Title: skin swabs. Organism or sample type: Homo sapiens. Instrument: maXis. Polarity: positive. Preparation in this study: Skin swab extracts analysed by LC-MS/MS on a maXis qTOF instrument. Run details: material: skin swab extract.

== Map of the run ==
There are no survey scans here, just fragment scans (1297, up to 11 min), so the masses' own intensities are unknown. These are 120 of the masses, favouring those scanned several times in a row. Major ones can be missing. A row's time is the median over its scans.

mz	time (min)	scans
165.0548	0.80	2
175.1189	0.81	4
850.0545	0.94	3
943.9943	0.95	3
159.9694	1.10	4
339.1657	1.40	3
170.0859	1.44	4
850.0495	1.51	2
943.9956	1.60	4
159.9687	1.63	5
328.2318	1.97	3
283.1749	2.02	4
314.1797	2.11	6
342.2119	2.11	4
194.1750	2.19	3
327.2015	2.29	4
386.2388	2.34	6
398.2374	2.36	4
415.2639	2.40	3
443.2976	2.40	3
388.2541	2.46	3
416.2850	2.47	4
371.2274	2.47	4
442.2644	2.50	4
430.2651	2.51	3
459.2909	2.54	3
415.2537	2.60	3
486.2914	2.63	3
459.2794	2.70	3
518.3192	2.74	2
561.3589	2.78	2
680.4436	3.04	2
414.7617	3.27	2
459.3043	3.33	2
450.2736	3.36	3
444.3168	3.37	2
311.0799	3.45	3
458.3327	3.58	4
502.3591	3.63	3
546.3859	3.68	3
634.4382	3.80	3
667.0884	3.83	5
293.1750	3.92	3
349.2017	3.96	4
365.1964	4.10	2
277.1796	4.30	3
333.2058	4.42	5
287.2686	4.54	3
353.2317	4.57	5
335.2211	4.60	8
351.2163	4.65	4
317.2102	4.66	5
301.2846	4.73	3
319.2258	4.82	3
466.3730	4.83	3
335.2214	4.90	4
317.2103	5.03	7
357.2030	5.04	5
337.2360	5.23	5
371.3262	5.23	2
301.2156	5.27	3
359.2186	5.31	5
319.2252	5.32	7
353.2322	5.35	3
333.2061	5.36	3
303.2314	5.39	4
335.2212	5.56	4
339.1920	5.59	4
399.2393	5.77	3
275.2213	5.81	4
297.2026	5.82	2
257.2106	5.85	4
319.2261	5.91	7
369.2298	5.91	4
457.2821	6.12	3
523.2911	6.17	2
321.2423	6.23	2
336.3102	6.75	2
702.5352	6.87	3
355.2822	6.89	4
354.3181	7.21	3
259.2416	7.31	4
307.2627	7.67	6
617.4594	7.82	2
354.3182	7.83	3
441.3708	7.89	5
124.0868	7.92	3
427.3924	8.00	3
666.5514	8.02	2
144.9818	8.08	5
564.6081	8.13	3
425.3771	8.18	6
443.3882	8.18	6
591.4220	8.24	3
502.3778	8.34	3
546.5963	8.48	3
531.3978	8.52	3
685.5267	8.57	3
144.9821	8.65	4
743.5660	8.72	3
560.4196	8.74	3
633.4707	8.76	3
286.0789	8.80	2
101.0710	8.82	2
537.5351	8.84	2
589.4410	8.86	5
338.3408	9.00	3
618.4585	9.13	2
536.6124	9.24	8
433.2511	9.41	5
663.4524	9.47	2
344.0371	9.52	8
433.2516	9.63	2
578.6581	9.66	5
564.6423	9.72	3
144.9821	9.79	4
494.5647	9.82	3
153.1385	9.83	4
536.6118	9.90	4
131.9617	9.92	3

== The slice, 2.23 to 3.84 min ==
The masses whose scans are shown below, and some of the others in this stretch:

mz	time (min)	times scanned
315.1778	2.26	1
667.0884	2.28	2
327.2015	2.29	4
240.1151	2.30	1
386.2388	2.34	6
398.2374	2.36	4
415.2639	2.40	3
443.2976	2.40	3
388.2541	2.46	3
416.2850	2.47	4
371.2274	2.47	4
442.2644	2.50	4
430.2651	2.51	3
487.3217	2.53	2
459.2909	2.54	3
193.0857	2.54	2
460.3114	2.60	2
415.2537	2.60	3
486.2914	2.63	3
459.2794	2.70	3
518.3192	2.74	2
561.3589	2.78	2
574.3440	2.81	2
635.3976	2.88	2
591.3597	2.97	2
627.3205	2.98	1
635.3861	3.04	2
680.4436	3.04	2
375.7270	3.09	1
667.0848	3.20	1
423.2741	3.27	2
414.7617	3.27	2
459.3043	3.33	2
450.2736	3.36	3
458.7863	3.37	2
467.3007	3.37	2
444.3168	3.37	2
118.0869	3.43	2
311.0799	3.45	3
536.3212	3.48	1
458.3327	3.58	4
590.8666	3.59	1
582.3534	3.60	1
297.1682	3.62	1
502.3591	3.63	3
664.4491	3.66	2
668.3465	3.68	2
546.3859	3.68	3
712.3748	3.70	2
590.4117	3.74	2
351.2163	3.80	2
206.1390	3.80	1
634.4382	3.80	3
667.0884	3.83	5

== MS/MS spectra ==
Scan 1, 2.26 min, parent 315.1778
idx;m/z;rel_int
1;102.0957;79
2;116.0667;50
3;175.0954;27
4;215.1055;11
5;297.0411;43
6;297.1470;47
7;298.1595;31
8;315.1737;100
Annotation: Best ion formula, uncertain: C19H24NO3+. What was isolated is the M+1 isotope of that ion.

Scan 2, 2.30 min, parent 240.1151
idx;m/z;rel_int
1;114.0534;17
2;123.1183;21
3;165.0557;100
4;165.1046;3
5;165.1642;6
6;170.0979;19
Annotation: Low-mass fragments fit 123.1183 C9H15+. No formula scored well. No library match.

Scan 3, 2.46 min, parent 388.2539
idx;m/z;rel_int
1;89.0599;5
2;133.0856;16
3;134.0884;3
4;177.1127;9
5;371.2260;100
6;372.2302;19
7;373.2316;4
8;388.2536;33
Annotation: Losses from the precursor: NH3 to 371.2260. Likely Octaethylene glycol, OCCOCCOCCOCCOCCOCCOCCOCCO (C16H34O9, [M+NH4]+). (p = 0.89).
Possible structures for C16H34O9 [M+NH4]+ (probability):
Octaethylene glycol, OCCOCCOCCOCCOCCOCCOCCOCCO, p=0.89
not listed, p=0.11

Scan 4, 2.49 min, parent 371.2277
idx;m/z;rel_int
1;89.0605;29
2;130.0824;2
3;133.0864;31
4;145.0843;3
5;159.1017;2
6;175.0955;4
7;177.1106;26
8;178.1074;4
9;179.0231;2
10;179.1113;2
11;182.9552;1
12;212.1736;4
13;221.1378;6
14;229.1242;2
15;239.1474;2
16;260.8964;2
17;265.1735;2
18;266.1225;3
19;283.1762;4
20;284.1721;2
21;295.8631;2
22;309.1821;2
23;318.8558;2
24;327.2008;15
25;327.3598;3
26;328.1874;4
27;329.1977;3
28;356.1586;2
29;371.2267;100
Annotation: Elutes with scan 3, and the two masses fit one molecule, C16H34O9, as [M+NH4]+ there and [M+H]+ here. That would make the ion C16H35O9+.

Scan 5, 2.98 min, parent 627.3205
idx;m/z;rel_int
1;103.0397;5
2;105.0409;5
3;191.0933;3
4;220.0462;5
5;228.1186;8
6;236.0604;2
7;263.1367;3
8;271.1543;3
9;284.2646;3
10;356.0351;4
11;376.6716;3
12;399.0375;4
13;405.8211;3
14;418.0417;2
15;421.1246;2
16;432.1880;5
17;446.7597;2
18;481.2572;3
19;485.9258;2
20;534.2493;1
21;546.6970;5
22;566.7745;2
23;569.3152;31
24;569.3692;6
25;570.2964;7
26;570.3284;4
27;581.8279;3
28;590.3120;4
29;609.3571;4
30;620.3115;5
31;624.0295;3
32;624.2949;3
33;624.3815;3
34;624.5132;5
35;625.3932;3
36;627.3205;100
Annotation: No formula scored well. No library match.

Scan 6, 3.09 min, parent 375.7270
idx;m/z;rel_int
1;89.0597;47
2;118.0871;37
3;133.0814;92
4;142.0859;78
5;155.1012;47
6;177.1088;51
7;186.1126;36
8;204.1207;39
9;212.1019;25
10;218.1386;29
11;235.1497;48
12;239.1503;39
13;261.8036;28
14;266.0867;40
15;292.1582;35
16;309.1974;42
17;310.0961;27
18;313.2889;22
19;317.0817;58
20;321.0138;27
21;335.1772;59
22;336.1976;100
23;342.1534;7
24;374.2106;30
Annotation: Low-mass fragments fit 118.0871 C5H12NO2+, 89.0597 C4H9O2+. No formula scored well. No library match.

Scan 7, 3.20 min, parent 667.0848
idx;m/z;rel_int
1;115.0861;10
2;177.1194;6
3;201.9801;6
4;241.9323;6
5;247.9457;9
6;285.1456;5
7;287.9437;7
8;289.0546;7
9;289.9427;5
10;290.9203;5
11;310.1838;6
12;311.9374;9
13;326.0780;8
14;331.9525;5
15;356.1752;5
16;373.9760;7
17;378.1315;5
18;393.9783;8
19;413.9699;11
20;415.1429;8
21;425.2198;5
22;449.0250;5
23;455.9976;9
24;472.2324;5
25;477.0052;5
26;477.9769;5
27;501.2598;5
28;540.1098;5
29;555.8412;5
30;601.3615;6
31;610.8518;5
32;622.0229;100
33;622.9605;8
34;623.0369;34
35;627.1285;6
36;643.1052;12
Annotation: Losses from the precursor: C2H7N to 622.0229. Low-mass fragments fit 115.0861 C5H11N2O+. No formula scored well. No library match.

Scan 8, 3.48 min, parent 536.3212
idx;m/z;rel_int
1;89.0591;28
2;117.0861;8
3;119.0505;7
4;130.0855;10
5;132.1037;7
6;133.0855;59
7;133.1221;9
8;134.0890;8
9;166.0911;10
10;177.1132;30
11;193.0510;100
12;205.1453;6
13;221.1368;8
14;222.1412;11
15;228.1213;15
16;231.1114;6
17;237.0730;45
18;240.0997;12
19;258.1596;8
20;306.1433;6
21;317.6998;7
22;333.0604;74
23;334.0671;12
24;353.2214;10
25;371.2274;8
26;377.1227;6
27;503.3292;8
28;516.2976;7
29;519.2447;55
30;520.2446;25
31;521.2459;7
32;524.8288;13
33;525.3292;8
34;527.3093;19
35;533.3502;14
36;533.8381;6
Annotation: Low-mass fragments fit 133.1221 C7H17O2+, 89.0591 C4H9O2+. No formula scored well. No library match.

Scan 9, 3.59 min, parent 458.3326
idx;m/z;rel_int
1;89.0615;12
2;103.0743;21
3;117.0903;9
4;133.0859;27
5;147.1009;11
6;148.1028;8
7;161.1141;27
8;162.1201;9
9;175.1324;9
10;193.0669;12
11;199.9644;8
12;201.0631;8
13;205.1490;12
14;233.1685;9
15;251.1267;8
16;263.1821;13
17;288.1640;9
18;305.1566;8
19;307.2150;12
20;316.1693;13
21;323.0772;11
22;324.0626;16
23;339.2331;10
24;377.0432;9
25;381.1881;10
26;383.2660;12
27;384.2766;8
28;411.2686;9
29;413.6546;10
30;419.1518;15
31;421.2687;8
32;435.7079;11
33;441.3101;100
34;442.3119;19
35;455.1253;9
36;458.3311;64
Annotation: Low-mass fragments fit 89.0615 C4H9O2+. No formula scored well. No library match.

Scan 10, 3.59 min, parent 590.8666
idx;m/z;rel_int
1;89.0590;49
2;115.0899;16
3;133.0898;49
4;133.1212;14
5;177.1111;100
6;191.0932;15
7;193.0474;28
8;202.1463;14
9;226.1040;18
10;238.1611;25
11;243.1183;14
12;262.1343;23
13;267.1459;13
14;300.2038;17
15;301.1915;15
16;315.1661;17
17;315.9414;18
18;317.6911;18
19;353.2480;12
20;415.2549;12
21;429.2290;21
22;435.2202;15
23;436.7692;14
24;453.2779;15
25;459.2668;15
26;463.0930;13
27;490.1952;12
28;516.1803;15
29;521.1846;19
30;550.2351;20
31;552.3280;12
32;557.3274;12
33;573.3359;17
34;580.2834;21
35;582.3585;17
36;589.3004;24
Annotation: Low-mass fragments fit 133.1212 C7H17O2+, 89.0590 C4H9O2+. No formula scored well. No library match.

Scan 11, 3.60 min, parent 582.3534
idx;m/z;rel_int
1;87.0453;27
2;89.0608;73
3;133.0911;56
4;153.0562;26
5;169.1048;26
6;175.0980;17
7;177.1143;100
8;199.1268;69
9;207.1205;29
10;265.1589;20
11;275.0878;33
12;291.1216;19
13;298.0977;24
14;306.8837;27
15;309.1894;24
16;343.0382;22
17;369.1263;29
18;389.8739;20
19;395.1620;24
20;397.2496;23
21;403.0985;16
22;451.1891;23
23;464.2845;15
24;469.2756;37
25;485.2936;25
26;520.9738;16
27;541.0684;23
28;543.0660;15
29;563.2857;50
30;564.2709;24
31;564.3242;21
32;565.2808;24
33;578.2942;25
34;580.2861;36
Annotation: Low-mass fragments fit 89.0608 C4H9O2+, 87.0453 C4H7O2+. No formula scored well. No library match.

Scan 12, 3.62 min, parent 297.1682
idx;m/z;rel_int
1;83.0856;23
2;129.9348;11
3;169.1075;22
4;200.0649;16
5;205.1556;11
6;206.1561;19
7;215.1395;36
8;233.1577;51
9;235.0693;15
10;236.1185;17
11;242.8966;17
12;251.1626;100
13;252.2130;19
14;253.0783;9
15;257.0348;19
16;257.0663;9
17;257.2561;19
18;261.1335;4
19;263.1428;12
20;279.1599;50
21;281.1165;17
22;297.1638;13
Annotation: Losses from the precursor: H2O to 279.1599, CH2O2 to 251.1626. Best ion formula, uncertain: C16H25O5+. A better scan would help confirm this. Much of the strong signal is not assigned to this ion.

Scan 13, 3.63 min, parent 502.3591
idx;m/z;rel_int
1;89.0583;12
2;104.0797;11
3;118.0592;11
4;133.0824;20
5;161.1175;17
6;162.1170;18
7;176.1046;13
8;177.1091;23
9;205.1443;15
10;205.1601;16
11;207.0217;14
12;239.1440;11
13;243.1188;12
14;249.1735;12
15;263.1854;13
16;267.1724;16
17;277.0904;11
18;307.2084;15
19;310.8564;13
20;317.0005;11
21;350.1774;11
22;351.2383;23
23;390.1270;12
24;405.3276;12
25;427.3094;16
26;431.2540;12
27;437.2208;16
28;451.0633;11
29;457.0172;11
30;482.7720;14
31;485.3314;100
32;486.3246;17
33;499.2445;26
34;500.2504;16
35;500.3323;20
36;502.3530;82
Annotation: Losses from the precursor: NH3 to 485.3314. Low-mass fragments fit 89.0583 C4H9O2+. No formula scored well. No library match.

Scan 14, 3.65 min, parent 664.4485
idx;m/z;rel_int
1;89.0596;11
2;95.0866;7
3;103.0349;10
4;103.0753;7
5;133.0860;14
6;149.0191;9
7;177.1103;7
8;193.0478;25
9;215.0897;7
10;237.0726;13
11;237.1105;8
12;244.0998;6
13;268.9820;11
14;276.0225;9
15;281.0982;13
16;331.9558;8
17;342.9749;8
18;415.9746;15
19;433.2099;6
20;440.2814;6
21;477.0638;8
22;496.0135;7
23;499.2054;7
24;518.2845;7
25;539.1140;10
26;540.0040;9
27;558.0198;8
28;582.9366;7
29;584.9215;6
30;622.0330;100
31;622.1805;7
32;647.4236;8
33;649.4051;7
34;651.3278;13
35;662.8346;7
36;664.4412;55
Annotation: Low-mass fragments fit 95.0866 C7H11+, 89.0596 C4H9O2+. No formula scored well. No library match.

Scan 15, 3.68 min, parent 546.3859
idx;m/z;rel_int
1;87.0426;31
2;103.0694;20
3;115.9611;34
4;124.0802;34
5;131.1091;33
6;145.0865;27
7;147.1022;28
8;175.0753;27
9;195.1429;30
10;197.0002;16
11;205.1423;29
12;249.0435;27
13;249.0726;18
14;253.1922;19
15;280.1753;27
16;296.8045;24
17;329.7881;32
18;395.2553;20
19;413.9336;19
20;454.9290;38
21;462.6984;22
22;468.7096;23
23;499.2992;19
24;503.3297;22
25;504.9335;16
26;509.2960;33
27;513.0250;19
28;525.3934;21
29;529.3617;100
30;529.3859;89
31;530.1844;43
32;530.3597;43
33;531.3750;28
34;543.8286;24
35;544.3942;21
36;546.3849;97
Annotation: Losses from the precursor: NH3 to 529.3617. Low-mass fragments fit 87.0426 C4H7O2+. No formula scored well. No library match.

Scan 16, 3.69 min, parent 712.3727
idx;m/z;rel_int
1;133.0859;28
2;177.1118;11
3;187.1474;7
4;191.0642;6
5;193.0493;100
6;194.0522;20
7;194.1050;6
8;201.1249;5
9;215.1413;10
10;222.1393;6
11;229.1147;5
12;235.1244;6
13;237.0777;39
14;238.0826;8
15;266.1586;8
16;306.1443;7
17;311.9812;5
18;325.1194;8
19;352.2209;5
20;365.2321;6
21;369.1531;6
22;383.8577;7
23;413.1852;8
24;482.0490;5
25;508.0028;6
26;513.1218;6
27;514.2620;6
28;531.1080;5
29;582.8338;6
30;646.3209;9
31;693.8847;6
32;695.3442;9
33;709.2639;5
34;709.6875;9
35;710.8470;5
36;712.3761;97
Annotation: Best ion formula, uncertain: C32H58NO16+. A better scan would help confirm this. (p = 0.75)

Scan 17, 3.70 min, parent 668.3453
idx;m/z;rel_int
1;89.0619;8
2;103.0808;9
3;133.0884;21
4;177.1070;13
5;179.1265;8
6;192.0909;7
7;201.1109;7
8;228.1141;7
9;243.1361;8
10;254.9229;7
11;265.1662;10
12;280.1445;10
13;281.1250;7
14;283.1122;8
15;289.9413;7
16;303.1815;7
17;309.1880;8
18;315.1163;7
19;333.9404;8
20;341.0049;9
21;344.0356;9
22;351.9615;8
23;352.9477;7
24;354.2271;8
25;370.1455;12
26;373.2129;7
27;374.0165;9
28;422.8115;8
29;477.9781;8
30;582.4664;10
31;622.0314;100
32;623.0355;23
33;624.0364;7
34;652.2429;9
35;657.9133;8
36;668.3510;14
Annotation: Best ion formula, uncertain: C30H54NO15+. A better scan would help confirm this. Much of the strong signal is not assigned to this ion.

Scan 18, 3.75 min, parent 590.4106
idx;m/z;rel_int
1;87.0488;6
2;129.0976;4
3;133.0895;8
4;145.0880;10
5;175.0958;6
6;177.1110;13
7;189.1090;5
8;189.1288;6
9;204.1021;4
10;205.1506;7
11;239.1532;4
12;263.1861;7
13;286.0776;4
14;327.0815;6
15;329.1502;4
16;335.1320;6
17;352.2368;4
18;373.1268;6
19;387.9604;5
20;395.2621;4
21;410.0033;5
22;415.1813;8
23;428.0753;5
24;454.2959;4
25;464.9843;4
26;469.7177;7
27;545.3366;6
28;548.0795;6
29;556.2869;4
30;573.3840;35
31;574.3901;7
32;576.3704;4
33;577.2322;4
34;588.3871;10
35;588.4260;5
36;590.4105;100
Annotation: Losses from the precursor: NH3 to 573.3840. Best ion formula, uncertain: C34H56NO7+. This spectrum alone may not be enough to confirm it.

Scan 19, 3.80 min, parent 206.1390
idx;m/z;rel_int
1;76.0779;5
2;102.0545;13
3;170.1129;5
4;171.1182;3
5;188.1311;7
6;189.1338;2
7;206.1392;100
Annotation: Composition C9H20NO4+; not identified further. A better scan would help confirm this.

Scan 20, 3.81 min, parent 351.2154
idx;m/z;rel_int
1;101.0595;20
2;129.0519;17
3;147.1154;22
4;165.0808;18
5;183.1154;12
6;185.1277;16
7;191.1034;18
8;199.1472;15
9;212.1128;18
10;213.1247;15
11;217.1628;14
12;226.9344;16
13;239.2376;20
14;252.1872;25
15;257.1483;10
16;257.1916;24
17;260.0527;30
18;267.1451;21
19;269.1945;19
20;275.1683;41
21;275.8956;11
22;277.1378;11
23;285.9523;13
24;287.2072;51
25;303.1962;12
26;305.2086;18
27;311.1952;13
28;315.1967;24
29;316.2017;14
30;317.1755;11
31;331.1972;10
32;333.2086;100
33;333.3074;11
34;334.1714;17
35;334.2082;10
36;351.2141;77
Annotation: Losses from the precursor: 2 H2O to 315.1967, CH2O2 to 305.2086. Best ion formula, uncertain: C20H31O5+.

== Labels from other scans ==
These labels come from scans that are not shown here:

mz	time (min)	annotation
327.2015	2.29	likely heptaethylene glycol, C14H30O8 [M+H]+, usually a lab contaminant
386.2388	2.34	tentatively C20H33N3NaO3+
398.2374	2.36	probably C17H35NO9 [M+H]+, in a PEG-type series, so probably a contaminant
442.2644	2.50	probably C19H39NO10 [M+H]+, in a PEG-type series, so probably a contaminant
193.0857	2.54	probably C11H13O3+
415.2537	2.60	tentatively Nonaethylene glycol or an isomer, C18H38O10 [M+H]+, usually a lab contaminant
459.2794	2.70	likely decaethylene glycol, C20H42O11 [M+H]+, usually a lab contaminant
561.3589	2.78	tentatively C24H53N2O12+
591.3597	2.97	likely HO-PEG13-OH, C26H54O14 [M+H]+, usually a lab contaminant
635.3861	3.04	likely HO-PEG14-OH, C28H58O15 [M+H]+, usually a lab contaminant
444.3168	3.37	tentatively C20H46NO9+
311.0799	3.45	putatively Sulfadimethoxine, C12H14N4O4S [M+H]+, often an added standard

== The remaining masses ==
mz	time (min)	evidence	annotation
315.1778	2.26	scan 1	perhaps an isotope peak of C19H24NO3+
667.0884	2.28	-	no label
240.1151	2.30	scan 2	no label
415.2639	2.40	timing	probably [M+NH4]+ of the molecule that gives 398.2374 (C17H35NO9), in a PEG-type series, so probably a contaminant
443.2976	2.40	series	likely an ethoxylated polymer, one of a series 44.026 Da apart in neutral mass
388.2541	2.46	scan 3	likely Octaethylene glycol, C16H34O9 [M+NH4]+, usually a lab contaminant
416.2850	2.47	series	likely an ethoxylated polymer, one of a series 44.026 Da apart in neutral mass
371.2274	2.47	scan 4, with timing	probably [M+H]+ of the molecule that gives 388.2541 (likely Octaethylene glycol), usually a lab contaminant
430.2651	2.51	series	likely an ethoxylated polymer, one of a series 44.026 Da apart in neutral mass
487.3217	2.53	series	likely an ethoxylated polymer, one of a series 44.026 Da apart in neutral mass
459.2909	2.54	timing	probably [M+NH4]+ of the molecule that gives 442.2644 (C19H39NO10), in a PEG-type series, so probably a contaminant
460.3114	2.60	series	likely an ethoxylated polymer, one of a series 44.026 Da apart in neutral mass
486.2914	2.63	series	likely an ethoxylated polymer, one of a series 44.026 Da apart in neutral mass
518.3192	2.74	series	likely an ethoxylated polymer, one of a series 44.026 Da apart in neutral mass
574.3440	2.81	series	likely an ethoxylated polymer, one of a series 44.026 Da apart in neutral mass
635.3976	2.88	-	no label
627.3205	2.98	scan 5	no label
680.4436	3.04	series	likely an ethoxylated polymer, one of a series 44.026 Da apart in neutral mass
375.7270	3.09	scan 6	no label
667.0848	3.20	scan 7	no label
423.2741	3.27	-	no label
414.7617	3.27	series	likely an ethoxylated polymer, one of a series 44.026 Da apart in neutral mass
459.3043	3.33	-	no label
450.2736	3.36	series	likely an ethoxylated polymer, one of a series 44.026 Da apart in neutral mass
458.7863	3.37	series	likely an ethoxylated polymer, one of a series 44.026 Da apart in neutral mass
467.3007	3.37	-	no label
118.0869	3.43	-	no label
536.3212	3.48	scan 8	no label
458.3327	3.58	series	likely an ethoxylated polymer, one of a series 44.026 Da apart in neutral mass
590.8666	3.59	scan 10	no label
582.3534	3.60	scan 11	no label
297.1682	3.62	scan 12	tentatively C16H25O5+ (the spectrum may be mixed)
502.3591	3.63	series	likely an ethoxylated polymer, one of a series 44.026 Da apart in neutral mass
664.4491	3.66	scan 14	no label
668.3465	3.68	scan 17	tentatively C30H54NO15+ (the spectrum may be mixed)
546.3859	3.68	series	likely an ethoxylated polymer, one of a series 44.026 Da apart in neutral mass
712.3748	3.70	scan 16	tentatively C32H58NO16+
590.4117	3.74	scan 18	tentatively C34H56NO7+, in a PEG-type series, so probably a contaminant
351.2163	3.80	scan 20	tentatively C20H31O5+
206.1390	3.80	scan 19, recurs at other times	probably C9H20NO4+ (perhaps background, or a peak's tail)
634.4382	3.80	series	likely an ethoxylated polymer, one of a series 44.026 Da apart in neutral mass
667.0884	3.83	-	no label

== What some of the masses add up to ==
- At 2.36 min, 2 masses probably come from one molecule, C17H35NO9, in a PEG-type series, so probably a contaminant: 398.2374 [M+H]+ and 415.2639 [M+NH4]+.
- At 2.46 min, 2 masses probably come from one molecule, likely Octaethylene glycol (C16H34O9), usually a lab contaminant: 388.2541 [M+NH4]+ and 371.2274 [M+H]+.
- At 2.50 min, 2 masses probably come from one molecule, C19H39NO10, in a PEG-type series, so probably a contaminant: 442.2644 [M+H]+ and 459.2909 [M+NH4]+.